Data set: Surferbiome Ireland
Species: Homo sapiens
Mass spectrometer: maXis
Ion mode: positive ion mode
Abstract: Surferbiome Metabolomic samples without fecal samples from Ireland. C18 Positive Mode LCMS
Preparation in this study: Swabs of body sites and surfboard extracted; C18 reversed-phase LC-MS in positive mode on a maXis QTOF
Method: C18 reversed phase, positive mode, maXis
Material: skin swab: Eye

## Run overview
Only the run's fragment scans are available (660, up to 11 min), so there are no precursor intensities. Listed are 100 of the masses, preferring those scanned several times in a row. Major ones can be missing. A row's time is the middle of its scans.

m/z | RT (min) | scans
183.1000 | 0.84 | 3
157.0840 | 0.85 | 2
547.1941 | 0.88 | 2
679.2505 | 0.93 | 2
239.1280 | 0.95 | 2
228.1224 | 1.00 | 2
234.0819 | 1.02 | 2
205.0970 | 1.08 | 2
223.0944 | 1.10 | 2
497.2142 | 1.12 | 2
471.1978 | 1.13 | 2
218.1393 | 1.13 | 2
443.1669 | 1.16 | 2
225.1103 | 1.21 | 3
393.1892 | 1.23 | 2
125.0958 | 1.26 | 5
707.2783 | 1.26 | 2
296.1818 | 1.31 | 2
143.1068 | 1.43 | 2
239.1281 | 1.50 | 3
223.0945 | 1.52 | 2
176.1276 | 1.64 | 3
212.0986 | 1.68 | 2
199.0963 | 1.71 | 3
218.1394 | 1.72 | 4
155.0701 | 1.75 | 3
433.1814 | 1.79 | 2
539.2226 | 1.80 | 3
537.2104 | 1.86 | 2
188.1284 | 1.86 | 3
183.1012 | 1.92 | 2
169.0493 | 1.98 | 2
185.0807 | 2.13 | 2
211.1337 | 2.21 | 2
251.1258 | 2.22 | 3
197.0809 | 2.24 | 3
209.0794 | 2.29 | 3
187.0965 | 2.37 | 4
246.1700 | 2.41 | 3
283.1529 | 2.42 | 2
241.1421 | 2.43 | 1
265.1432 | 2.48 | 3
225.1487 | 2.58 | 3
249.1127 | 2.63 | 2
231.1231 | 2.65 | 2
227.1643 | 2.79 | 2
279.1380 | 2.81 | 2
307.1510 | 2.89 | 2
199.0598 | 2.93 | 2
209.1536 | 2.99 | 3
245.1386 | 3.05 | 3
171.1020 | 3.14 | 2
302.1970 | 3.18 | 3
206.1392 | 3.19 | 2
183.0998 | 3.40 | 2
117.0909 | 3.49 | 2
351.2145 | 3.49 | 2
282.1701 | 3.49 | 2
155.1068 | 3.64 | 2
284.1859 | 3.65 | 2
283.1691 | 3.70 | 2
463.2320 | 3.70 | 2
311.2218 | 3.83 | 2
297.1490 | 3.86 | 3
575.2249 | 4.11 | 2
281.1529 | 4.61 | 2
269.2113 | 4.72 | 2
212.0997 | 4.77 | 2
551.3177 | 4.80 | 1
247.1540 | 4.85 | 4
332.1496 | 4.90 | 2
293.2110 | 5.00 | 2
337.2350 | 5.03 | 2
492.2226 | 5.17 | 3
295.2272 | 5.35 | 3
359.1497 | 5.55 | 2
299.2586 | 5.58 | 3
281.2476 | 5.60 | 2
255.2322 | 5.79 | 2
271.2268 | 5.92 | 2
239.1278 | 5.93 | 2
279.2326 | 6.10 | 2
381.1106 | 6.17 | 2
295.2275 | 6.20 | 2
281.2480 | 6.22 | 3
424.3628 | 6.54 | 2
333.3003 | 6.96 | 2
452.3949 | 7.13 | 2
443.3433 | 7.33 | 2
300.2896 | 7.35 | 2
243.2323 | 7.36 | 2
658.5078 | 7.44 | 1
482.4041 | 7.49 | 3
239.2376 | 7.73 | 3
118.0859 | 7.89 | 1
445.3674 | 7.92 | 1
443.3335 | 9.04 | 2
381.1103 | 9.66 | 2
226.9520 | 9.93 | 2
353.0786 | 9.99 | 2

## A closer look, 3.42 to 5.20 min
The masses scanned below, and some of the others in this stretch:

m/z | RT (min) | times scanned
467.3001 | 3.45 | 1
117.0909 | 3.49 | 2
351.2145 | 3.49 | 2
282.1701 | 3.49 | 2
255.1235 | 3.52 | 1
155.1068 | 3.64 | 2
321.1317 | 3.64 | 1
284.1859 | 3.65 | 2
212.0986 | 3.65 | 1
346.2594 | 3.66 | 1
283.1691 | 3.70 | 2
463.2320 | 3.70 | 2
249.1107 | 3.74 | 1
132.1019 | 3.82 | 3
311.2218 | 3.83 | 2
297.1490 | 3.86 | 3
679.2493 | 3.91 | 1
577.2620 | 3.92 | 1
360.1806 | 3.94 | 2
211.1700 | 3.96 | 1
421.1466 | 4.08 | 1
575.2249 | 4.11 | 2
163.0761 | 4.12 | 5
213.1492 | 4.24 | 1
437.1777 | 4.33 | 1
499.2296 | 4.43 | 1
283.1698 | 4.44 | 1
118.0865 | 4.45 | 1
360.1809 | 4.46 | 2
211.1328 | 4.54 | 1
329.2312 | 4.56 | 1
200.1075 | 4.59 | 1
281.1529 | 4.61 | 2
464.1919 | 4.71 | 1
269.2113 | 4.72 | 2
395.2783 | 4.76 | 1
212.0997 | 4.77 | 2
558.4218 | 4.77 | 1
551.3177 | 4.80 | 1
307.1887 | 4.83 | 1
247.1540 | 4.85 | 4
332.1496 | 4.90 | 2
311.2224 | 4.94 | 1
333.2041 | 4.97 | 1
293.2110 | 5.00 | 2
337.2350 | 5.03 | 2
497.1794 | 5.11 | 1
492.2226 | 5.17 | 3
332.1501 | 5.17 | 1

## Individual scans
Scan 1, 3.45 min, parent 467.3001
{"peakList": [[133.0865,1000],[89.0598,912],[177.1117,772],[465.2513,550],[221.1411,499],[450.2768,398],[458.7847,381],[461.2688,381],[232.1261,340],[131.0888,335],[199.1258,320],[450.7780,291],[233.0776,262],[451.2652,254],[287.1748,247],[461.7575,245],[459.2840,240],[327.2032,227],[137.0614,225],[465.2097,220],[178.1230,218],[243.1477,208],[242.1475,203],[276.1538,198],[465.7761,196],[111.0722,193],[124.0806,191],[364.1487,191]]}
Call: Low-mass fragments fit 133.0865 C6H13O3+, 89.0598 C4H9O2+. Commonly read as 133.0865 (polyethylene glycol unit), 89.0598 (polyethylene glycol unit), though other structures fit.

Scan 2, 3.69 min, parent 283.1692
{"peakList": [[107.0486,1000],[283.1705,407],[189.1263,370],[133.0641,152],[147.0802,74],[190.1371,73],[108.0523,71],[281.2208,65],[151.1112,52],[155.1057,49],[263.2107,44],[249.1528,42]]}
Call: Ion formula C19H23O2+; adduct and structure open. Estimated probability 1.00.
Fragment ions: 107.0486: C7H7O+ (C12H16O lost); 133.0641: C9H9O+ (C10H14O lost); 147.0802: C10H11O+ (C9H12O lost); 151.1112: C10H15O+ (C9H8O lost); 155.1057: C9H15O2+ (C10H8 lost); 189.1263: C13H17O+ (C6H6O lost); 283.1705: C19H23O2+ precursor
Chance of each structure for C19H24O3 [M+H-H2O]+: Centrolobol, Oc1ccc(CCCCC(O)CCc2ccc(O)cc2)cc1: 0.10; something else: 0.90

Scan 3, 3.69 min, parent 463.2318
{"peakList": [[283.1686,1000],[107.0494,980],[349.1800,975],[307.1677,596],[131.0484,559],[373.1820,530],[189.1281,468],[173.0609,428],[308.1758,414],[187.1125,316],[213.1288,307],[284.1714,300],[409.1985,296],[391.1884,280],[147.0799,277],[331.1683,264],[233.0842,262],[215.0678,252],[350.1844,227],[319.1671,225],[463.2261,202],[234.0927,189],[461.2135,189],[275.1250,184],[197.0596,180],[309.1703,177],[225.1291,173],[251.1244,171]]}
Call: C25H35O8+; most likely C25H34O8 as [M+H]+. No structure assigned. Estimated probability 0.94.
Fragment ions: 107.0494: C7H7O+; 131.0484: C9H7O+; 147.0799: C10H11O+; 187.1125: C13H15O+; 189.1281: C13H17O+; 197.0596: C13H9O2+; 283.1686: C19H23O2+ (C6H12O6 lost); 308.1758: C21H24O2+•; 331.1683: C23H23O2+; 349.1800: C23H25O3+; 373.1820: C25H25O3+; 391.1884: C25H27O4+; 409.1985: C25H29O5+ (3 H2O lost)
Chance of each structure for C25H34O8 [M+H]+: OCC1OC(OC(CCCCc2ccc(O)cc2)CCc2ccc(O)cc2)C(O)C(O)C1O: 0.10; something else: 0.90

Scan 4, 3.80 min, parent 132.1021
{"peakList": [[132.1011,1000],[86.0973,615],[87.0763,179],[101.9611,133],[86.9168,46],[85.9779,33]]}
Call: C6H14NO2+; most likely C6H13NO2 as [M+H]+. No structure assigned. Estimated probability 0.92. Class: Carboxylic acids and derivatives.
Fragment ions: 86.0973: C5H12N+ (CH2O2 lost); 132.1011: C6H14NO2+ precursor
Chance of each structure for C6H13NO2 [M+H]+: Leucine, CC(C)CC(N)C(=O)O: 0.04; Isoleucine, CCC(C)C(N)C(=O)O: 0.04; 2-hydroxy-3,3-dimethylbutanamide, CC(C)(C)C(O)C(N)=O (in silico): 0.03; something else: 0.89

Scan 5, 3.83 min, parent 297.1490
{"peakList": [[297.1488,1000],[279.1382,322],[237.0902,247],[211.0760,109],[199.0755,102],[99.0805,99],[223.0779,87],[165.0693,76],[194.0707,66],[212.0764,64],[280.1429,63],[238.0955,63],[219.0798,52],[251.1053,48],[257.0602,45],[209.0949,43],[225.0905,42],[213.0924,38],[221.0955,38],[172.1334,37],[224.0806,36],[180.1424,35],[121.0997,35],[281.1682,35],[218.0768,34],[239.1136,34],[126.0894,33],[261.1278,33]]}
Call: Ion formula C19H21O3+; adduct and structure open. Estimated probability 1.00.
Fragment ions: 99.0805: C6H11O+ (C13H10O2 lost); 165.0693: C13H9+ (C6H12O3 lost); 199.0755: C13H11O2+ (C6H10O lost); 209.0949: C15H13O+ (C4H8O2 lost); 211.0760: C14H11O2+ (C5H10O lost); 219.0798: C16H11O+; 221.0955: C16H13O+ (C3H8O2 lost); 225.0905: C15H13O2+ (C4H8O lost); 237.0902: C16H13O2+ (C3H8O lost); 251.1053: C17H15O2+ (C2H6O lost); 261.1278: C19H17O+ (2 H2O lost); 279.1382: C19H19O2+ (H2O lost); 297.1488: C19H21O3+ precursor

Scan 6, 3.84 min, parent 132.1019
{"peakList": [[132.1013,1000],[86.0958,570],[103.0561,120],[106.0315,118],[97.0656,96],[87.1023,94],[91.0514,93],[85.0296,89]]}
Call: C6H14NO2+; most likely C6H13NO2 as [M+H]+. No structure assigned. Estimated probability 0.95. Class: Carboxylic acids and derivatives.
Fragment ions: 86.0958: C5H12N+ (CH2O2 lost); 97.0656: C6H9O+ (H2O + NH3 lost); 132.1013: C6H14NO2+ precursor
Chance of each structure for C6H13NO2 [M+H]+: Leucine, CC(C)CC(N)C(=O)O: 0.28; something else: 0.72

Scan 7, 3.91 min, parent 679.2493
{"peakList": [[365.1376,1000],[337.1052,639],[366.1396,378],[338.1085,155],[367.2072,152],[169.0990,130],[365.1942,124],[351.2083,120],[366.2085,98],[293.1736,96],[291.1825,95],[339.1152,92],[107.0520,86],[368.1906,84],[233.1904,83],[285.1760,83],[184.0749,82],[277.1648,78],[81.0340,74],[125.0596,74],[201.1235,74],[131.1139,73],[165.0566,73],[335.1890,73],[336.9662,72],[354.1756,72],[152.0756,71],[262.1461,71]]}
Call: Low-mass fragments fit 81.0340 C5H5O+.

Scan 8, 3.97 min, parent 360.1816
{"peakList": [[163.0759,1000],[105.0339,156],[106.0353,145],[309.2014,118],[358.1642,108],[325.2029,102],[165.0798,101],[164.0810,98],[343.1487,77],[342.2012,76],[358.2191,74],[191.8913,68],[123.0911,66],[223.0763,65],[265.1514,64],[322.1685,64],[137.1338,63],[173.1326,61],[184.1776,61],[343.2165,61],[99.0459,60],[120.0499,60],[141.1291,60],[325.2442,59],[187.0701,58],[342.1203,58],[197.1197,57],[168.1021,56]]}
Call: Ion formula C20H26NO5+; adduct and structure open. Estimated probability 0.92.
Fragment ions: 105.0339: C7H5O+; 163.0759: C10H11O2+ (C10H15NO3 lost); 168.1021: C9H14NO2+ (C11H12O3 lost); 173.1326: C13H17+ (C7H9NO5 lost)

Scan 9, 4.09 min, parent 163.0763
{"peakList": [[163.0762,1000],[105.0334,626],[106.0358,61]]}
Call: Ion formula C10H11O2+; adduct and structure open. Estimated probability 1.00.
Fragment ions: 105.0334: C7H5O+ (C3H6O lost); 163.0762: C10H11O2+ precursor
Chance of each structure: Allyl benzoate, C=CCOC(=O)c1ccccc1 as [M+H]+: 0.28; Benzoylacetone, CC(=O)CC(=O)c1ccccc1 as [M+H]+: 0.11; 3-hydroxypropyl benzoate, O=C(OCCCO)c1ccccc1 as [M+H-H2O]+: 0.06; something else: 0.55

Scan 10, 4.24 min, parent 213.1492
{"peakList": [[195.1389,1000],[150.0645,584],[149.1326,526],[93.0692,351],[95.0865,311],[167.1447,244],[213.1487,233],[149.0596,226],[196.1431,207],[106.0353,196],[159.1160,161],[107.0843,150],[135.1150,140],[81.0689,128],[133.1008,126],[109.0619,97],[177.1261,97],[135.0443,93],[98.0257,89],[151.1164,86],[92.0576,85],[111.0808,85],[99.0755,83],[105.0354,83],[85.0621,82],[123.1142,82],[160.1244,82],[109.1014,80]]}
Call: Ion formula C12H21O3+; adduct and structure open. Estimated probability 1.00.
Fragment ions: 81.0689: C6H9+ (C6H12O3 lost); 93.0692: C7H9+ (C5H12O3 lost); 95.0865: C7H11+ (C5H10O3 lost); 109.1014: C8H13+ (C4H8O3 lost); 111.0808: C7H11O+ (C5H10O2 lost); 133.1008: C10H13+; 149.1326: C11H17+ (CH2O2 + H2O lost); 159.1160: C12H15+ (3 H2O lost); 195.1389: C12H19O2+ (H2O lost); 213.1487: C12H21O3+ precursor

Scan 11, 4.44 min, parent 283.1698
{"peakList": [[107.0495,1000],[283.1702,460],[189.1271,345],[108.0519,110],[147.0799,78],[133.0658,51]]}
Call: Ion formula C19H23O2+; adduct and structure open. Estimated probability 1.00.
Fragment ions: 107.0495: C7H7O+ (C12H16O lost); 133.0658: C9H9O+ (C10H14O lost); 147.0799: C10H11O+ (C9H12O lost); 189.1271: C13H17O+ (C6H6O lost); 283.1702: C19H23O2+ precursor
Chance of each structure for C19H24O3 [M+H-H2O]+: Centrolobol, Oc1ccc(CCCCC(O)CCc2ccc(O)cc2)cc1: 0.10; something else: 0.90

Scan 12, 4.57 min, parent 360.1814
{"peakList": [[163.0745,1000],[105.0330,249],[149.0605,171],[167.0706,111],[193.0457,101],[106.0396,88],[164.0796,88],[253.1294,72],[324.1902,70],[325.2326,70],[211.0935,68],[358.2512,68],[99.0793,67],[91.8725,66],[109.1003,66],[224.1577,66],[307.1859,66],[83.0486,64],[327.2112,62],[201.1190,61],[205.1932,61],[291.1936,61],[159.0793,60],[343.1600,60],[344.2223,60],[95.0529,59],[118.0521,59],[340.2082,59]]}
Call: Ion formula C20H26NO5+; adduct and structure open. Estimated probability 0.97.
Fragment ions: 83.0486: C5H7O+; 105.0330: C7H5O+; 109.1003: C8H13+; 149.0605: C9H9O2+; 163.0745: C10H11O2+ (C10H15NO3 lost); 167.0706: C9H11O3+ (C11H15NO2 lost)

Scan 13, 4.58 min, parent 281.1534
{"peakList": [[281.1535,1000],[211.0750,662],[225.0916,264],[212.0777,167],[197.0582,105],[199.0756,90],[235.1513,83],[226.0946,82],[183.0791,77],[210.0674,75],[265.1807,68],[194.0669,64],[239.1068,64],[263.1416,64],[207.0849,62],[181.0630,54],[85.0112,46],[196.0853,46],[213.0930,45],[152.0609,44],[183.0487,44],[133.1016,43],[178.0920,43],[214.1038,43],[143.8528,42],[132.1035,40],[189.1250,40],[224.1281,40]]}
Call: Ion formula C19H21O2+; adduct and structure open. Estimated probability 0.97.
Fragment ions: 133.1016: C10H13+ (C9H8O2 lost); 199.0756: C13H11O2+ (C6H10 lost); 210.0674: C14H10O2+•; 211.0750: C14H11O2+ (C5H10 lost); 225.0916: C15H13O2+ (C4H8 lost); 239.1068: C16H15O2+ (C3H6 lost); 263.1416: C19H19O+ (H2O lost); 281.1535: C19H21O2+ precursor
Chance of each structure for C19H20O2 [M+H]+: 4-O-Methylhonokiol, C=CCc1ccc(O)c(-c2ccc(OC)c(CC=C)c2)c1: 0.31; 4-(4-methoxy-2-prop-2-enylphenyl)-2-prop-2-enylphenol, C=CCc1cc(-c2ccc(OC)cc2CC=C)ccc1O: 0.05; [1,1'-Biphenyl]-4-ol, 2'-methoxy-3,5'-di-2-propenyl-, C=CCc1ccc(OC)c(-c2ccc(O)c(CC=C)c2)c1: 0.05; 4-(4-methoxy-3-prop-2-enylphenyl)-2-prop-2-enylphenol, C=CCc1cc(-c2ccc(OC)c(CC=C)c2)ccc1O: 0.04; 2-(2-methoxy-5-prop-2-enylphenyl)-4-prop-2-enylphenol, C=CCc1ccc(O)c(-c2cc(CC=C)ccc2OC)c1: 0.04; something else: 0.51

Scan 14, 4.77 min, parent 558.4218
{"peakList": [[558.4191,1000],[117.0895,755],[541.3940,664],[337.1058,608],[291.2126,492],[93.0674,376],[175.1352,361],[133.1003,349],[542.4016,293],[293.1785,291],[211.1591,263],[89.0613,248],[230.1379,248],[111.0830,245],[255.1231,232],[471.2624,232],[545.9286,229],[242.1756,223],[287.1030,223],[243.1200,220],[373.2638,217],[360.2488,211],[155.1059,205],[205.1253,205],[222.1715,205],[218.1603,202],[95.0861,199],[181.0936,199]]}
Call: Losses from the precursor: NH3 to 541.3940. Low-mass fragments fit 95.0861 C7H11+.

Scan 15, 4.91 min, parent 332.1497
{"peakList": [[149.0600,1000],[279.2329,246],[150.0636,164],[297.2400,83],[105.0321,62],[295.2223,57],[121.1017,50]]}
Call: Ion formula C18H22NO5+; adduct and structure open. Estimated probability 0.96.
Fragment ions: 121.1017: C9H13+; 149.0600: C9H9O2+ (C9H13NO3 lost)

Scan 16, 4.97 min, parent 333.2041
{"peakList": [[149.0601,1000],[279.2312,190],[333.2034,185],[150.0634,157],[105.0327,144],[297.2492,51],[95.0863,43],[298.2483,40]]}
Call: Ion formula C18H30NaO4+; adduct and structure open. This ion alone may not settle the call. Estimated probability 0.96.
Fragment ions: 95.0863: C7H11+; 105.0327: C7H5O+; 149.0601: C9H9O2+; 333.2034: C18H30NaO4+ precursor

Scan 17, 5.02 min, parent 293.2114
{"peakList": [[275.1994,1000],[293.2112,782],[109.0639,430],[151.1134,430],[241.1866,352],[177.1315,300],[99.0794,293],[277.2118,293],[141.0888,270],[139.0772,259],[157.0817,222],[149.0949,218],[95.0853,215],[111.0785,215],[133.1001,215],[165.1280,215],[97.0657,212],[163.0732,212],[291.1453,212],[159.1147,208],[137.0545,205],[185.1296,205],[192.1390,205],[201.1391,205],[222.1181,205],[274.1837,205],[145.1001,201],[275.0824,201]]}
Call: Ion formula C18H29O3+; adduct and structure open. Much of the strong signal is not assigned to this ion.

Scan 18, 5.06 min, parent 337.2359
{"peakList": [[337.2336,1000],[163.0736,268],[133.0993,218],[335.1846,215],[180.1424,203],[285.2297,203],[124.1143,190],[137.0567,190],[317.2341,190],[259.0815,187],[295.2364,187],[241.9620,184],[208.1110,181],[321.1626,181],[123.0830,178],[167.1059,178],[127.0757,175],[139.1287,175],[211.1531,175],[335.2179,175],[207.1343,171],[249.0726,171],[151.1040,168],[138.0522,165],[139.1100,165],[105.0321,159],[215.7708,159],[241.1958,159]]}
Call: Ion formula probably C18H34NaO4+.

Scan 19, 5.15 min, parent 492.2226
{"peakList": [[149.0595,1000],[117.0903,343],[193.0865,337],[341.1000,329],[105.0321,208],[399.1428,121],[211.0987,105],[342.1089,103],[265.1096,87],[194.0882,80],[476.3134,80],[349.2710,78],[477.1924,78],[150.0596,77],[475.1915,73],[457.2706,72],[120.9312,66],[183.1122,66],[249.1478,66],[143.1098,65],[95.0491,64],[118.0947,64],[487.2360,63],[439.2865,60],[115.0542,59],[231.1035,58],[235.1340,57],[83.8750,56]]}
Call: C25H34NO9+; most likely C25H30O9 as [M+NH4]+. No structure assigned. A better scan would help confirm this. Estimated probability 0.85.
Fragment ions: 95.0491: C6H7O+; 115.0542: C9H7+; 117.0903: C6H13O2+; 149.0595: C9H9O2+; 193.0865: C11H13O3+; 211.0987: C14H13NO+•; 235.1340: C14H19O3+; 249.1478: C15H21O3+; 342.1089: C19H18O6+•; 399.1428: C22H23O7+

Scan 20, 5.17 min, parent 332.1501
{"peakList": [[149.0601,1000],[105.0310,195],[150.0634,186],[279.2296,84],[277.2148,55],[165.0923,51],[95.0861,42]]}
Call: Ion formula C18H22NO5+; adduct and structure open. Estimated probability 0.96.
Fragment ions: 95.0861: C7H11+; 149.0601: C9H9O2+ (C9H13NO3 lost)

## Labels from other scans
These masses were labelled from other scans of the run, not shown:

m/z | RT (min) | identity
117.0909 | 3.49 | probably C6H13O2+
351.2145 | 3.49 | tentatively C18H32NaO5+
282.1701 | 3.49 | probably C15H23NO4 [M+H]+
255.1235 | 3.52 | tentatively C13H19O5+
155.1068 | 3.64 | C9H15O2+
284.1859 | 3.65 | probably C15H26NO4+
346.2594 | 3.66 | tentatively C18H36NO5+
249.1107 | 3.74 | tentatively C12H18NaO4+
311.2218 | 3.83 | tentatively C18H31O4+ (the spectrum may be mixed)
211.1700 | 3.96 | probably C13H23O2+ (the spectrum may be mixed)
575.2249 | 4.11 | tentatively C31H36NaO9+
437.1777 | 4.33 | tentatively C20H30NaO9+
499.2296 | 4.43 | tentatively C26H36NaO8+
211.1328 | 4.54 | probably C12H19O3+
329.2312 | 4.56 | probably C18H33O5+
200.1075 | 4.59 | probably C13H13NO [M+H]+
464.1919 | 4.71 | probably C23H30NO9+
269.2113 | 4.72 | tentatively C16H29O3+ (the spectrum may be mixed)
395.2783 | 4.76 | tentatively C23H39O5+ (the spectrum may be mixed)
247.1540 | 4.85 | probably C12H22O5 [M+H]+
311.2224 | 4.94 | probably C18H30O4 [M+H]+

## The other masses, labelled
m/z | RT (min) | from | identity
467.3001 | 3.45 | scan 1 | unknown
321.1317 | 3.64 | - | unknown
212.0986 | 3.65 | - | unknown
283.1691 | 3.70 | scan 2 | C19H23O2+
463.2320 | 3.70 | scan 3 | probably C25H34O8 [M+H]+
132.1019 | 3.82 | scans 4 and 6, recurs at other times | probably C6H13NO2 [M+H]+ (perhaps background, or a peak's tail)
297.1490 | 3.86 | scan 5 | C19H21O3+
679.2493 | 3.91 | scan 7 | unknown
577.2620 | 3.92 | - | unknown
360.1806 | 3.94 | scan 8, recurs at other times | C20H26NO5+ (perhaps background, or a peak's tail)
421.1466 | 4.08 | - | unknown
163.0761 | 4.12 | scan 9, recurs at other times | C10H11O2+ (perhaps background, or a peak's tail)
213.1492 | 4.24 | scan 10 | C12H21O3+
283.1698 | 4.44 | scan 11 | C19H23O2+
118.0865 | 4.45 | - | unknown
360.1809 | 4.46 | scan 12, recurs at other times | C20H26NO5+ (perhaps background, or a peak's tail)
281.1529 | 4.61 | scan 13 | C19H21O2+
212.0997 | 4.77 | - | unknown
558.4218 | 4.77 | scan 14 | unknown
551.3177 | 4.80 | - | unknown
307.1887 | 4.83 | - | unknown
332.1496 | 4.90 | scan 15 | C18H22NO5+
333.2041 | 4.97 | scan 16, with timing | probably [M+Na]+ of the molecule that gives 311.2224 (C18H30O4)
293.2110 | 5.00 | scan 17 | probably C18H29O3+ (the spectrum may be mixed)
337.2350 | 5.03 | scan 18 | tentatively C18H34NaO4+
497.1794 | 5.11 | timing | probably [M+Na]+ of the molecule that gives 492.2226 (C25H30O9)
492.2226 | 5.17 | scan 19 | probably C25H30O9 [M+NH4]+
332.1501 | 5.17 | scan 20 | C18H22NO5+

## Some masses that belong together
- At 4.94 min, 2 masses probably come from one molecule, C18H30O4: 311.2224 [M+H]+ and 333.2041 [M+Na]+.
- At 5.17 min, 2 masses probably come from one molecule, C25H30O9: 492.2226 [M+NH4]+ and 497.1794 [M+Na]+.